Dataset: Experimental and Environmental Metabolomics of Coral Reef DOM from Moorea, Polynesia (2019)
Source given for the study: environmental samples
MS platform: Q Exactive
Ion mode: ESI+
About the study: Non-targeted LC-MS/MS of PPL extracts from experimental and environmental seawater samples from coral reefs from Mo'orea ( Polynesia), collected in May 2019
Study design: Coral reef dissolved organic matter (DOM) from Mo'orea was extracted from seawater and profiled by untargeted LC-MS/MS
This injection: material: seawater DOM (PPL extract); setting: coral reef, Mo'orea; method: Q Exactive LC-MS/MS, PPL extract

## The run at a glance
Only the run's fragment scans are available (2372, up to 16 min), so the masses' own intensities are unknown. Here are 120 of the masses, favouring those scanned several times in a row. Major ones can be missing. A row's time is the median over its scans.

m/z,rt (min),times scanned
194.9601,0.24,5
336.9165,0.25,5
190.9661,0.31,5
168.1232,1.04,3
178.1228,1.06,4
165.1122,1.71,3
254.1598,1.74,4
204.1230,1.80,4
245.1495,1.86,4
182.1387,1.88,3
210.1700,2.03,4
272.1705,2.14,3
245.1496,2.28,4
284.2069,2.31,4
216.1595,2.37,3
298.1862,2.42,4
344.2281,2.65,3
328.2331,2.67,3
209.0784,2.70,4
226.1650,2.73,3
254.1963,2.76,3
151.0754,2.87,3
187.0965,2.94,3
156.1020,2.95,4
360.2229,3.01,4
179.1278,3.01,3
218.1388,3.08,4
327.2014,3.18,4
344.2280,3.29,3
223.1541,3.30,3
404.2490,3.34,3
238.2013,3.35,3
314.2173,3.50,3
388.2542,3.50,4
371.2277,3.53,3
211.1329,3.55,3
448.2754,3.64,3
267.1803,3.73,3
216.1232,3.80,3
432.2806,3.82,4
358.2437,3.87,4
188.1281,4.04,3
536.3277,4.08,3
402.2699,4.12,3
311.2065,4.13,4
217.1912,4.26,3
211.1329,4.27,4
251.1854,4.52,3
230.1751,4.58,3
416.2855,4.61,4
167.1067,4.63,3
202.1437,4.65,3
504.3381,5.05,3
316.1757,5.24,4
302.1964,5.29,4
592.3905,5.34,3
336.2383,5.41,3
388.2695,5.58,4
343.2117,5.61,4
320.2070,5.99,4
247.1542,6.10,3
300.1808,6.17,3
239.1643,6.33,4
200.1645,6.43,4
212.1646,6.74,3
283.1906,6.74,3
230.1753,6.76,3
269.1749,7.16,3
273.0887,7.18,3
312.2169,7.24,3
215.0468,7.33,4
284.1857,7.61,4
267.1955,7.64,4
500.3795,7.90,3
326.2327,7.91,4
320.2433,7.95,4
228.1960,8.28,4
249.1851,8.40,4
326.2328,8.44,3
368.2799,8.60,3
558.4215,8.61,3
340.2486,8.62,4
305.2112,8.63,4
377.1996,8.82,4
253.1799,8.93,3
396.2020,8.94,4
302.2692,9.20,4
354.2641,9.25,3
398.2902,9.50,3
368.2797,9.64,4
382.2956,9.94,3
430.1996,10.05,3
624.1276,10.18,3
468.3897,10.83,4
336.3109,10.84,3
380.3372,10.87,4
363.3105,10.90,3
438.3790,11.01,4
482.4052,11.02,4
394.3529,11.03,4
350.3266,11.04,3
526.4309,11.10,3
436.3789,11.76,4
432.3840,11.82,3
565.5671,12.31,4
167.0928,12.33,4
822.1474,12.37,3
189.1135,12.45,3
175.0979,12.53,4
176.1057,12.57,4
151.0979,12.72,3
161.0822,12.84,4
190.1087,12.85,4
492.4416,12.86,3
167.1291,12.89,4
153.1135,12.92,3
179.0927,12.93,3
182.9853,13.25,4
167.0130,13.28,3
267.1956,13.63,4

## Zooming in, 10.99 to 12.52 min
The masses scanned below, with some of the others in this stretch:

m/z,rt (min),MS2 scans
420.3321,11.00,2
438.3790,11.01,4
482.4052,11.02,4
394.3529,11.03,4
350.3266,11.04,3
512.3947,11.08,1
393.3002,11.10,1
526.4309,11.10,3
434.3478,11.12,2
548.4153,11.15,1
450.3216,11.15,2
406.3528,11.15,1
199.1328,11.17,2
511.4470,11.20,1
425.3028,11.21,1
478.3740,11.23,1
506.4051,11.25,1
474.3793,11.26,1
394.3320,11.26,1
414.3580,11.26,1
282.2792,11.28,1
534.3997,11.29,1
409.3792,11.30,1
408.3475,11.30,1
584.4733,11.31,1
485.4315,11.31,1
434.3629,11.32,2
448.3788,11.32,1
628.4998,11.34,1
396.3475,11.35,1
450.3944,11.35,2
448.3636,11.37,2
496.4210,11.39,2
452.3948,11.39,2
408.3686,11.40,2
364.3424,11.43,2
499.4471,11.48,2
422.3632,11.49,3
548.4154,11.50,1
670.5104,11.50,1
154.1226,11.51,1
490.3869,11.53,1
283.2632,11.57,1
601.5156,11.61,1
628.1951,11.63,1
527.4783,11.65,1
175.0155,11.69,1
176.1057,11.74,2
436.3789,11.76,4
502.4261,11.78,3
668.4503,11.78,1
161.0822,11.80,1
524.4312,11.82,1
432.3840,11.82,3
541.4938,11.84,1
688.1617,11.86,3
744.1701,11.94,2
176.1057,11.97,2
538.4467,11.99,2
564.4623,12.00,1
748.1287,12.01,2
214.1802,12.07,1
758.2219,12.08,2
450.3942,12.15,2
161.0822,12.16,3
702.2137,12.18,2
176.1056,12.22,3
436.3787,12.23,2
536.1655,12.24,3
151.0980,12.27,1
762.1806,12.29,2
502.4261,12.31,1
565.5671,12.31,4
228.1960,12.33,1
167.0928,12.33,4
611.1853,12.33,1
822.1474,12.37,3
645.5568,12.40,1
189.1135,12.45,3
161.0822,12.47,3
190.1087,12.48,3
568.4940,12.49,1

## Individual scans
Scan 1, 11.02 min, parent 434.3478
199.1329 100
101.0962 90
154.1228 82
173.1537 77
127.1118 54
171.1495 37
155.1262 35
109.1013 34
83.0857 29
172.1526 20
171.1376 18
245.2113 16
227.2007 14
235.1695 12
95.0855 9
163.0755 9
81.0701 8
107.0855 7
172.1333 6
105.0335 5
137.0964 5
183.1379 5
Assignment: Tentative composition C23H48NO6+.
Peak assignments: 245.2113 C14H29O3+ | 235.1695 C15H23O2+ | 227.2007 C14H27O2+ | 199.1329 C11H19O3+ | 183.1379 C11H19O2+ | 173.1537 C10H21O2+ | 172.1333 C9H18NO2+ | 171.1376 C10H19O2+ | 163.0755 C10H11O2+ | 154.1228 C9H16NO+ | 137.0964 C9H13O+ | 127.1118 C8H15O+ | 109.1013 C8H13+ | 107.0855 C8H11+ | 105.0335 C7H5O+ | 101.0962 C6H13O+ | 95.0855 C7H11+ | 83.0857 C6H11+ | 81.0701 C6H9+

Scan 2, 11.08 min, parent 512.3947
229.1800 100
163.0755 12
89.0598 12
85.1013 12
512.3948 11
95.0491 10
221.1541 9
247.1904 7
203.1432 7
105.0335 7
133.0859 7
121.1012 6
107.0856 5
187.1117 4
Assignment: C29H54NO6+; most likely C29H50O6 as [M+NH4]+. No structure assigned.
Peak assignments: 512.3948 C29H54NO6+ precursor | 247.1904 C13H27O4+ | 229.1800 C13H25O3+ | 221.1541 C14H21O2+ | 203.1432 C14H19O+ | 187.1117 C13H15O+ | 163.0755 C10H11O2+ | 121.1012 C9H13+ | 107.0856 C8H11+ | 105.0335 C7H5O+ | 95.0491 C6H7O+ | 85.1013 C6H13+

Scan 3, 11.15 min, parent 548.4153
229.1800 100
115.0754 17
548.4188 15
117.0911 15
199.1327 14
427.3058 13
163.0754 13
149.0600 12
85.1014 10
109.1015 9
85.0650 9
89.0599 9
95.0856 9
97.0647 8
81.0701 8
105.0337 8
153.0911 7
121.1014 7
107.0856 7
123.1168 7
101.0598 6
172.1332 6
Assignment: Tentative composition C27H59NNaO8+. Another ion of the same compound would help confirm this.
Peak assignments: 548.4188 C27H59NNaO8+ precursor | 229.1800 C13H25O3+ | 199.1327 C11H19O3+ | 172.1332 C9H18NO2+ | 163.0754 C10H11O2+ | 153.0911 C9H13O2+ | 149.0600 C9H9O2+ | 123.1168 C9H15+ | 121.1014 C9H13+ | 117.0911 C6H13O2+ | 115.0754 C6H11O2+ | 109.1015 C8H13+ | 107.0856 C8H11+ | 105.0337 C7H5O+ | 101.0598 C5H9O2+ | 97.0647 C6H9O+ | 95.0856 C7H11+ | 85.1014 C6H13+ | 85.0650 C5H9O+ | 81.0701 C6H9+

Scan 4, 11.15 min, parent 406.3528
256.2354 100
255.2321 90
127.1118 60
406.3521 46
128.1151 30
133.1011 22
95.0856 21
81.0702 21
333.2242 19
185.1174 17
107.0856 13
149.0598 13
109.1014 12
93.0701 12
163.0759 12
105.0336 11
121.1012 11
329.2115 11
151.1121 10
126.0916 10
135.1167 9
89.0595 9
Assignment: Tentative composition C22H48NO5+. Another ion of the same compound would help confirm this.

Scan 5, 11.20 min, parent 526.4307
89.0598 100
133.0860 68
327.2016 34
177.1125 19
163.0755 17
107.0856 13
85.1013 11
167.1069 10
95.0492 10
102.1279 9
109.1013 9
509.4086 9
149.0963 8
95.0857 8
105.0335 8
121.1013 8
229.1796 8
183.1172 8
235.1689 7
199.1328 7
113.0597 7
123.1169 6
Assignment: Tentative composition C27H60NO8+. A better scan would help confirm this.
Peak assignments: 327.2016 C14H31O8+ | 235.1689 C15H23O2+ | 229.1796 C13H25O3+ | 199.1328 C11H19O3+ | 183.1172 C14H15+ | 167.1069 C10H15O2+ | 163.0755 C10H11O2+ | 149.0963 C10H13O+ | 123.1169 C9H15+ | 121.1013 C9H13+ | 113.0597 C6H9O2+ | 109.1013 C8H13+ | 107.0856 C8H11+ | 105.0335 C7H5O+ | 95.0857 C7H11+ | 95.0492 C6H7O+ | 85.1013 C6H13+

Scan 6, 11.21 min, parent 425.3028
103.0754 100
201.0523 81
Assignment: Formula candidates: C21H46O6P+, score 0.81; C26H42NaO3+, score 0.15. The first would be C21H45O6P as [M+H]+. If C21H46O6P+: peaks explained: 201.0523 C5H14O6P+, 103.0754 C5H11O2+.

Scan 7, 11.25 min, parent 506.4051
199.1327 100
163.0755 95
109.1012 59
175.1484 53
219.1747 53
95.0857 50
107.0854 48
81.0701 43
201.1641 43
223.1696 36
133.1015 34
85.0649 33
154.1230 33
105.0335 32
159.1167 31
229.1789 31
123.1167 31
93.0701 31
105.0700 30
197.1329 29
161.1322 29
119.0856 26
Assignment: Tentative composition C27H56NO7+. Another ion of the same compound would help confirm this.
Peak assignments: 223.1696 C14H23O2+ | 219.1747 C15H23O+ | 201.1641 C15H21+ | 199.1327 C11H19O3+ | 197.1329 C15H17+ | 175.1484 C13H19+ | 163.0755 C10H11O2+ | 161.1322 C12H17+ | 159.1167 C12H15+ | 154.1230 C9H16NO+ | 133.1015 C10H13+ | 123.1167 C9H15+ | 119.0856 C9H11+ | 109.1012 C8H13+ | 107.0854 C8H11+ | 105.0700 C8H9+ | 105.0335 C7H5O+ | 95.0857 C7H11+ | 93.0701 C7H9+ | 85.0649 C5H9O+ | 81.0701 C6H9+

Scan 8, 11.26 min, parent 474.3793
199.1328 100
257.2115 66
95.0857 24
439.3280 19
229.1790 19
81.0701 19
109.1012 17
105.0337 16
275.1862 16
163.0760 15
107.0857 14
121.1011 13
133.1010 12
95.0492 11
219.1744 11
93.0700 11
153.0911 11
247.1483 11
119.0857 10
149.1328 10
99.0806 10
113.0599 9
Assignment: Ion formula C26H52NO6+; adduct and structure open. Another ion of the same compound would help confirm this.
Peak assignments: 275.1862 C14H27O5+ | 257.2115 C15H29O3+ | 229.1790 C13H25O3+ | 219.1744 C15H23O+ | 199.1328 C11H19O3+ | 163.0760 C10H11O2+ | 153.0911 C9H13O2+ | 149.1328 C11H17+ | 133.1010 C10H13+ | 121.1011 C9H13+ | 119.0857 C9H11+ | 113.0599 C6H9O2+ | 109.1012 C8H13+ | 107.0857 C8H11+ | 105.0337 C7H5O+ | 99.0806 C6H11O+ | 95.0857 C7H11+ | 95.0492 C6H7O+ | 93.0700 C7H9+ | 81.0701 C6H9+

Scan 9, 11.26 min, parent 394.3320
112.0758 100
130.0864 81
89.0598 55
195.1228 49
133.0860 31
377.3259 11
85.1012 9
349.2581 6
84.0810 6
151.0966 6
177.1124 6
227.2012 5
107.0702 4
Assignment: C24H44NO3+; most likely C24H43NO3 as [M+H]+. No structure assigned.
Peak assignments: 227.2012 C14H27O2+ | 130.0864 C6H12NO2+ | 112.0758 C6H10NO+ | 107.0702 C4H11O3+ | 85.1012 C6H13+ | 84.0810 C5H10N+

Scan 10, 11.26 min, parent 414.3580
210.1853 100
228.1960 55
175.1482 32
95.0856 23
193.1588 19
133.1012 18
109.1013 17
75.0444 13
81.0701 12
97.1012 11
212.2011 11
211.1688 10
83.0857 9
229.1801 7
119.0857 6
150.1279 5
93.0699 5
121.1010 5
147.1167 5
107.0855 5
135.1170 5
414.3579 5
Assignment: Tentative composition C24H48NO4+.
Peak assignments: 414.3579 C24H48NO4+ precursor | 229.1801 C13H25O3+ | 228.1960 C13H26NO2+ | 212.2011 C13H26NO+ | 211.1688 C13H23O2+ | 210.1853 C13H24NO+ | 193.1588 C13H21O+ | 175.1482 C13H19+ | 150.1279 C10H16N+ | 147.1167 C11H15+ | 135.1170 C10H15+ | 133.1012 C10H13+ | 121.1010 C9H13+ | 119.0857 C9H11+ | 109.1013 C8H13+ | 107.0855 C8H11+ | 97.1012 C7H13+ | 95.0856 C7H11+ | 93.0699 C7H9+ | 83.0857 C6H11+ | 81.0701 C6H9+ | 75.0444 C3H7O2+

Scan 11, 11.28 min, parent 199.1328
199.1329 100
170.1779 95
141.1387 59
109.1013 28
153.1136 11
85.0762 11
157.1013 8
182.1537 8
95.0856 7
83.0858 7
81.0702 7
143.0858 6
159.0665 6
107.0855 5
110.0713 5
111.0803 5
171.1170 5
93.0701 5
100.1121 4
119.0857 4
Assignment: Ion formula C11H19O3+; adduct and structure open. May be an in-source fragment. Some main peaks are unassigned, so the spectrum may be mixed.

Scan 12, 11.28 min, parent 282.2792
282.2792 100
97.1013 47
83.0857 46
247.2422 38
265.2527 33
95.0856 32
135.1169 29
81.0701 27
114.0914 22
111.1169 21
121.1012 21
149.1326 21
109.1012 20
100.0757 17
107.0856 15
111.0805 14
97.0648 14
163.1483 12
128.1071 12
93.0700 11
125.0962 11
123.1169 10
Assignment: Tentatively the lipid FA 18:1 amide (C18H35NO, [M+H]+).
Peak assignments: 282.2792 C18H36NO+ precursor | 265.2527 C18H33O+ (NH3 lost) | 247.2422 C18H31+ (H2O + NH3 lost) | 149.1326 C11H17+ | 135.1169 C10H15+ | 128.1071 C7H14NO+ | 125.0962 C8H13O+ | 123.1169 C9H15+ | 121.1012 C9H13+ | 114.0914 C6H12NO+ | 111.1169 C8H15+ | 111.0805 C7H11O+ | 109.1012 C8H13+ | 107.0856 C8H11+ | 100.0757 C5H10NO+ | 97.1013 C7H13+ | 97.0648 C6H9O+ | 95.0856 C7H11+ | 93.0700 C7H9+ | 83.0857 C6H11+ | 81.0701 C6H9+

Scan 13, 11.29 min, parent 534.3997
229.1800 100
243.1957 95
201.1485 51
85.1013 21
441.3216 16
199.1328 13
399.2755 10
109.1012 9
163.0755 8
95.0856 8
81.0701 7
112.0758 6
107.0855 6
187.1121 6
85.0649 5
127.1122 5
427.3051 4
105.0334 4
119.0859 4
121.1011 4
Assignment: Tentative composition C28H56NO8+.
Peak assignments: 441.3216 C25H45O6+ | 243.1957 C14H27O3+ | 229.1800 C13H25O3+ | 201.1485 C11H21O3+ | 199.1328 C11H19O3+ | 187.1121 C13H15O+ | 163.0755 C10H11O2+ | 127.1122 C8H15O+ | 121.1011 C9H13+ | 119.0859 C9H11+ | 109.1012 C8H13+ | 107.0855 C8H11+ | 105.0334 C7H5O+ | 95.0856 C7H11+ | 85.1013 C6H13+ | 85.0649 C5H9O+ | 81.0701 C6H9+

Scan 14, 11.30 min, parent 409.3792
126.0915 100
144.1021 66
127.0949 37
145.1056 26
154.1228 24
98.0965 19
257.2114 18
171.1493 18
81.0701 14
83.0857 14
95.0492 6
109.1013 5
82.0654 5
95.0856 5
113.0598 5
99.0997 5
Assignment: C25H49N2O2+; most likely C25H48N2O2 as [M+H]+. No structure assigned. A better scan would help confirm this.
Peak assignments: 171.1493 C9H19N2O+ | 154.1228 C9H16NO+ | 144.1021 C7H14NO2+ | 126.0915 C7H12NO+ | 113.0598 C6H9O2+ | 109.1013 C8H13+ | 98.0965 C6H12N+ | 95.0856 C7H11+ | 95.0492 C6H7O+ | 83.0857 C6H11+ | 82.0654 C5H8N+ | 81.0701 C6H9+

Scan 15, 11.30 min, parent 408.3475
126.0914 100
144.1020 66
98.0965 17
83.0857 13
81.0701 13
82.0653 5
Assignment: Ion formula C25H46NO3+; adduct and structure open.
Peak assignments: 144.1020 C7H14NO2+ | 126.0914 C7H12NO+ | 98.0965 C6H12N+ | 83.0857 C6H11+ | 82.0653 C5H8N+ | 81.0701 C6H9+

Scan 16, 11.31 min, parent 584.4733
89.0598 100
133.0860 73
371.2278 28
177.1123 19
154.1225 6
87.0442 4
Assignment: [M+NH4]+ of C30H62O9; a weak lead is CCCCCCCCCCCCCCOCCOCCOCCOCCOCCOCCOCCOCCO or something close to it. Class: Organooxygen compounds.
Peak assignments: 371.2278 C16H35O9+ | 177.1123 C8H17O4+ | 154.1225 C9H16NO+ | 133.0860 C6H13O3+ | 89.0598 C4H9O2+ | 87.0442 C4H7O2+

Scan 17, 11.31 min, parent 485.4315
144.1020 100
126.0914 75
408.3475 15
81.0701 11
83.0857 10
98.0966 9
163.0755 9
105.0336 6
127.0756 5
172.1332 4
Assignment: Tentative composition C28H57N2O4+.
Peak assignments: 408.3475 C25H46NO3+ | 172.1332 C9H18NO2+ | 163.0755 C10H11O2+ | 144.1020 C7H14NO2+ | 127.0756 C7H11O2+ | 126.0914 C7H12NO+ | 105.0336 C7H5O+ | 98.0966 C6H12N+ | 83.0857 C6H11+ | 81.0701 C6H9+

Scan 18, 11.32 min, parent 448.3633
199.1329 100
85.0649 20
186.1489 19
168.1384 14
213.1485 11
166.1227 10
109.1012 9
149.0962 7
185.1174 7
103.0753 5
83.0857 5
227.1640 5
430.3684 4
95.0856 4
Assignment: C24H50NO6+; most likely C24H46O6 as [M+NH4]+. No structure assigned. A better scan would help confirm this.
Peak assignments: 227.1640 C13H23O3+ | 213.1485 C12H21O3+ | 199.1329 C11H19O3+ | 186.1489 C10H20NO2+ | 185.1174 C10H17O3+ | 168.1384 C10H18NO+ | 166.1227 C10H16NO+ | 149.0962 C10H13O+ | 109.1012 C8H13+ | 103.0753 C5H11O2+ | 95.0856 C7H11+ | 85.0649 C5H9O+ | 83.0857 C6H11+

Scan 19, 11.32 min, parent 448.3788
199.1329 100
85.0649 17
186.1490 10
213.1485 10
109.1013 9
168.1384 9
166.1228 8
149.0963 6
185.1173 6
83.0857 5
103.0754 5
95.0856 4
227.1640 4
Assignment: Tentative composition C28H50NO3+.
Peak assignments: 227.1640 C13H23O3+ | 213.1485 C12H21O3+ | 199.1329 C11H19O3+ | 186.1490 C10H20NO2+ | 185.1173 C10H17O3+ | 168.1384 C10H18NO+ | 166.1228 C10H16NO+ | 149.0963 C10H13O+ | 109.1013 C8H13+ | 103.0754 C5H11O2+ | 95.0856 C7H11+ | 85.0649 C5H9O+ | 83.0857 C6H11+

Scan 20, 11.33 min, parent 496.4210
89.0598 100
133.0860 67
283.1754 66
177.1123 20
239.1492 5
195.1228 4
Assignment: C26H58NO7+; most likely C26H54O7 as [M+NH4]+. No structure assigned. Class: Organooxygen compounds.
Peak assignments: 283.1754 C12H27O7+ | 239.1492 C10H23O6+ | 195.1228 C8H19O5+

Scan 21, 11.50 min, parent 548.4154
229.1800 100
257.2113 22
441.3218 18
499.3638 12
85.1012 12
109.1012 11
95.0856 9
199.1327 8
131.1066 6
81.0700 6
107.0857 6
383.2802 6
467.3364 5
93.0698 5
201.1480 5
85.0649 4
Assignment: C29H58NO8+; most likely C29H54O8 as [M+NH4]+. No structure assigned.
Peak assignments: 499.3638 C28H51O7+ | 467.3364 C27H47O6+ | 257.2113 C15H29O3+ | 229.1800 C13H25O3+ | 201.1480 C11H21O3+ | 199.1327 C11H19O3+ | 131.1066 C7H15O2+ | 109.1012 C8H13+ | 107.0857 C8H11+ | 95.0856 C7H11+ | 93.0698 C7H9+ | 85.1012 C6H13+ | 85.0649 C5H9O+ | 81.0700 C6H9+

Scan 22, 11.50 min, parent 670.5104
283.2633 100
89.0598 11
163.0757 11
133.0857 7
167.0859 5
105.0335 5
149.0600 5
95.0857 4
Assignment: Tentative composition C34H72NO11+.
Peak assignments: 283.2633 C18H35O2+ | 167.0859 C13H11+ | 163.0757 C10H11O2+ | 149.0600 C9H9O2+ | 133.0857 C6H13O3+ | 105.0335 C7H5O+ | 95.0857 C7H11+ | 89.0598 C4H9O2+

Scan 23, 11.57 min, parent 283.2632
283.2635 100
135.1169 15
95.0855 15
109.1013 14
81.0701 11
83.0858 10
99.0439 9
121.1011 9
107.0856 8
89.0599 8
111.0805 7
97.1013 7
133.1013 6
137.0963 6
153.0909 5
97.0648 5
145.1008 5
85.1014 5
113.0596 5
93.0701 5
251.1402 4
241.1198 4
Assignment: Ion formula C18H35O2+; adduct and structure open.
Peak assignments: 283.2635 C18H35O2+ precursor | 137.0963 C9H13O+ | 135.1169 C10H15+ | 133.1013 C10H13+ | 121.1011 C9H13+ | 113.0596 C6H9O2+ | 111.0805 C7H11O+ | 109.1013 C8H13+ | 107.0856 C8H11+ | 99.0439 C5H7O2+ | 97.1013 C7H13+ | 97.0648 C6H9O+ | 95.0855 C7H11+ | 93.0701 C7H9+ | 85.1014 C6H13+ | 83.0858 C6H11+ | 81.0701 C6H9+

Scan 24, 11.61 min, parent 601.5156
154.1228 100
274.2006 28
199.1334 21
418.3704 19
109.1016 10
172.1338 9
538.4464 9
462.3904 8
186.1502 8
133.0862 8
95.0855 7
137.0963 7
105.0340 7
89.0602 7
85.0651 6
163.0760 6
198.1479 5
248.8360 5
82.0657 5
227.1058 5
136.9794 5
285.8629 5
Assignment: Small ions: 172.1338 C9H18NO2+, 154.1228 C9H16NO+, 137.0963 C9H13O+, 133.0862 C6H13O3+, 109.1016 C8H13+, 95.0855 C7H11+, 89.0602 C4H9O2+, 85.0651 C5H9O+. Formula candidates: C34H69N2O6+, score 0.40.

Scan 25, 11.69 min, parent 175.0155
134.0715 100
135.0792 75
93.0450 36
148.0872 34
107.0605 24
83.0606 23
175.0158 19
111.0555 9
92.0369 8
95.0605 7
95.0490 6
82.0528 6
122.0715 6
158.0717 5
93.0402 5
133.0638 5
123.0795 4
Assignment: Tentative composition C6H8O4P+. Some main peaks are unassigned, so the spectrum may be mixed.

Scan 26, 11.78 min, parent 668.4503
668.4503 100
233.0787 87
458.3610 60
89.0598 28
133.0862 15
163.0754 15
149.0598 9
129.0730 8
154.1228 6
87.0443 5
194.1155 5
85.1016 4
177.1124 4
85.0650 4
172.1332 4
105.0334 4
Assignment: Tentative composition C33H67NO10P+. The call may need more than this one scan.
Peak assignments: 668.4503 C33H67NO10P+ precursor | 233.0787 C6H18O7P+ | 177.1124 C8H17O4+ | 172.1332 C9H18NO2+ | 163.0754 C10H11O2+ | 154.1228 C9H16NO+ | 149.0598 C9H9O2+ | 133.0862 C6H13O3+ | 105.0334 C7H5O+ | 89.0598 C4H9O2+ | 87.0443 C4H7O2+ | 85.1016 C6H13+ | 85.0650 C5H9O+

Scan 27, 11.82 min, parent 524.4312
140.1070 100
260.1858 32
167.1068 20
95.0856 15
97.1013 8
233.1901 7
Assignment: Ion formula C31H58NO5+; adduct and structure open.
Peak assignments: 260.1858 C13H26NO4+ | 233.1901 C16H25O+ | 167.1068 C10H15O2+ | 140.1070 C8H14NO+ | 97.1013 C7H13+ | 95.0856 C7H11+

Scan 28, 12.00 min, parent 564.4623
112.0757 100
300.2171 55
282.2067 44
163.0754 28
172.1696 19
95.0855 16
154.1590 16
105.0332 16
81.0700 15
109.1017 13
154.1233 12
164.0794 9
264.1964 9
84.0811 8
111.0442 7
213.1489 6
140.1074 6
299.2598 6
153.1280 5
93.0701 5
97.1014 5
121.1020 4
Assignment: Ion formula C34H62NO5+; adduct and structure open.
Peak assignments: 300.2171 C16H30NO4+ | 282.2067 C16H28NO3+ | 264.1964 C16H26NO2+ | 213.1489 C12H21O3+ | 172.1696 C10H22NO+ | 163.0754 C10H11O2+ | 154.1590 C10H20N+ | 154.1233 C9H16NO+ | 153.1280 C10H17O+ | 140.1074 C8H14NO+ | 121.1020 C9H13+ | 112.0757 C6H10NO+ | 111.0442 C6H7O2+ | 109.1017 C8H13+ | 105.0332 C7H5O+ | 97.1014 C7H13+ | 95.0855 C7H11+ | 93.0701 C7H9+ | 84.0811 C5H10N+ | 81.0700 C6H9+

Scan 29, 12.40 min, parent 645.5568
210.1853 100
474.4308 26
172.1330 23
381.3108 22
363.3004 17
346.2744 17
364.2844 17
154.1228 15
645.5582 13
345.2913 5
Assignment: Tentative composition C40H73N2O4+.
Peak assignments: 645.5582 C40H73N2O4+ precursor | 474.4308 C31H56NO2+ | 381.3108 C22H41N2O3+ | 364.2844 C22H38NO3+ | 363.3004 C22H39N2O2+ | 346.2744 C22H36NO2+ | 210.1853 C13H24NO+ | 172.1330 C9H18NO2+ | 154.1228 C9H16NO+

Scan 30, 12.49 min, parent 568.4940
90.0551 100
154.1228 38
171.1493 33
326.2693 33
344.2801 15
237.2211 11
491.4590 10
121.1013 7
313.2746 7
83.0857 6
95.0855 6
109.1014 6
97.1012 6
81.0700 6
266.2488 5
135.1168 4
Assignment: C34H66NO5+; most likely C34H65NO5 as [M+H]+. No structure assigned. Class: Carboxylic acids and derivatives.
Structure candidates for C34H65NO5 [M+H]+, most likely first: COC(=O)CNC(=O)CC(CCCCCCCCCCC(C)C)OC(=O)CCCCCCCCCCCC(C)C (in silico), p=0.08 | CCCCCCCCCCCCCC(CC(=O)NCC(=O)OC)OC(=O)CCCCCCCCCCCC(C)C (in silico), p=0.07 | something else, p=0.85
Peak assignments: 344.2801 C19H38NO4+ | 326.2693 C19H36NO3+ | 313.2746 C19H37O3+ | 266.2488 C17H32NO+ | 237.2211 C16H29O+ | 154.1228 C9H16NO+ | 135.1168 C10H15+ | 121.1013 C9H13+ | 109.1014 C8H13+ | 97.1012 C7H13+ | 95.0855 C7H11+ | 90.0551 C3H8NO2+ | 83.0857 C6H11+ | 81.0700 C6H9+

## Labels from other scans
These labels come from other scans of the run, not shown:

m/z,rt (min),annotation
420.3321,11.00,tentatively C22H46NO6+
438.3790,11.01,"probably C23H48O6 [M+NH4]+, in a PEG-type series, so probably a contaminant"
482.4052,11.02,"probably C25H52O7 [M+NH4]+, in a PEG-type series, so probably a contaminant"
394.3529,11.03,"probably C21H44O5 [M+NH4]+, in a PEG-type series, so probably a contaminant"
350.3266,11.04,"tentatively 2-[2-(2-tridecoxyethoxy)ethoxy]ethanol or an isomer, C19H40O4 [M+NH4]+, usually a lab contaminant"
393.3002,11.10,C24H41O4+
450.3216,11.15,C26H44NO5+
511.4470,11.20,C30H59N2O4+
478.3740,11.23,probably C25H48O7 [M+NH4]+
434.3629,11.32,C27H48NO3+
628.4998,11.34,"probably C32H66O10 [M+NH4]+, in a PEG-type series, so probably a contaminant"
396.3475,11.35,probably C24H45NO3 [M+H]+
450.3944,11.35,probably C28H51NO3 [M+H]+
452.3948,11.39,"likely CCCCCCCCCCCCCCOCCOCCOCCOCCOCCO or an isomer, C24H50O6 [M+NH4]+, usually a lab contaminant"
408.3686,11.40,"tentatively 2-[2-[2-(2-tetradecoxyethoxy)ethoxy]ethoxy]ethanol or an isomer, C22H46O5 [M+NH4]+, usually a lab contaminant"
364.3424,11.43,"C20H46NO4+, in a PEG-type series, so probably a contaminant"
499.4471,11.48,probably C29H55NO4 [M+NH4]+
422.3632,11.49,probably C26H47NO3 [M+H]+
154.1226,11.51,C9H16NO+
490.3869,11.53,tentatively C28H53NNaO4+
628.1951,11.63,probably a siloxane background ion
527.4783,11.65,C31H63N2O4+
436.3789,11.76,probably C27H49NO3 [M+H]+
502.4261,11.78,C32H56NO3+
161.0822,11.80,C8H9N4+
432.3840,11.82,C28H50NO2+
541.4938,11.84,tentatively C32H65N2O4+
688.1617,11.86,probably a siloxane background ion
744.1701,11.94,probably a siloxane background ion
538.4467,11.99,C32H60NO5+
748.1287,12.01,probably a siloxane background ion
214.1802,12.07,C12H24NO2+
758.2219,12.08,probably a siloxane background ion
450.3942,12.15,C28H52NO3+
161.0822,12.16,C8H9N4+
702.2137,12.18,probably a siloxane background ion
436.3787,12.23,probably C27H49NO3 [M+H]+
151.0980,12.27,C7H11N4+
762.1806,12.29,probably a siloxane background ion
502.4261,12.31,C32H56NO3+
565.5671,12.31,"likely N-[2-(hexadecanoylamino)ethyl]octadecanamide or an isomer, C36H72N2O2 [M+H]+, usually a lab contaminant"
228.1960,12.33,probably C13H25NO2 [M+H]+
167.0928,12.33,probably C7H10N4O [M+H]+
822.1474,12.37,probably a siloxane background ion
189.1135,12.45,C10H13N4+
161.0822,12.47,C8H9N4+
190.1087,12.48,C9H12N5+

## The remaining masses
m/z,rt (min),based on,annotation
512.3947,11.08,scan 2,probably C29H50O6 [M+NH4]+
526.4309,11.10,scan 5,"tentatively C27H60NO8+, in a PEG-type series, so probably a contaminant"
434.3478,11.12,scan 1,tentatively C23H48NO6+
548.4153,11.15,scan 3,tentatively C27H59NNaO8+
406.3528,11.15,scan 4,tentatively C22H48NO5+
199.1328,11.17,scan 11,probably C11H19O3+ (the spectrum may be mixed)
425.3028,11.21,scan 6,unknown
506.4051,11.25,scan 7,tentatively C27H56NO7+
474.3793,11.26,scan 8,probably C26H52NO6+
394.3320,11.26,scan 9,probably C24H43NO3 [M+H]+
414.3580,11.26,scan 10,tentatively C24H48NO4+
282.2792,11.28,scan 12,"tentatively FA 18:1 amide, C18H35NO [M+H]+, usually a lab contaminant"
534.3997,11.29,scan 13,tentatively C28H56NO8+
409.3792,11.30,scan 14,probably C25H48N2O2 [M+H]+
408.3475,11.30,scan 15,C25H46NO3+
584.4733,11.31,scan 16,"tentatively CCCCCCCCCCCCCCOCCOCCOCCOCCOCCOCCOCCOCCO or an isomer, C30H62O9 [M+NH4]+, usually a lab contaminant"
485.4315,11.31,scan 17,tentatively C28H57N2O4+
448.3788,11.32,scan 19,tentatively C28H50NO3+
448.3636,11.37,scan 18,probably C24H46O6 [M+NH4]+
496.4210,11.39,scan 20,"probably C26H54O7 [M+NH4]+, in a PEG-type series, so probably a contaminant"
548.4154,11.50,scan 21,probably C29H54O8 [M+NH4]+
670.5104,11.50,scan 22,tentatively C34H72NO11+
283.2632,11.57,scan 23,C18H35O2+
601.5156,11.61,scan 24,unknown
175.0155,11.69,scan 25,tentatively C6H8O4P+ (the spectrum may be mixed)
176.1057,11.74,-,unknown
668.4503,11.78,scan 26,tentatively C33H67NO10P+
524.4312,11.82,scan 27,C31H58NO5+
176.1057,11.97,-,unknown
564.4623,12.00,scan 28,C34H62NO5+
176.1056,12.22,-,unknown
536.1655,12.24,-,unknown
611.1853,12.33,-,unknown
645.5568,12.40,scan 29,tentatively C40H73N2O4+
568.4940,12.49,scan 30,probably C34H65NO5 [M+H]+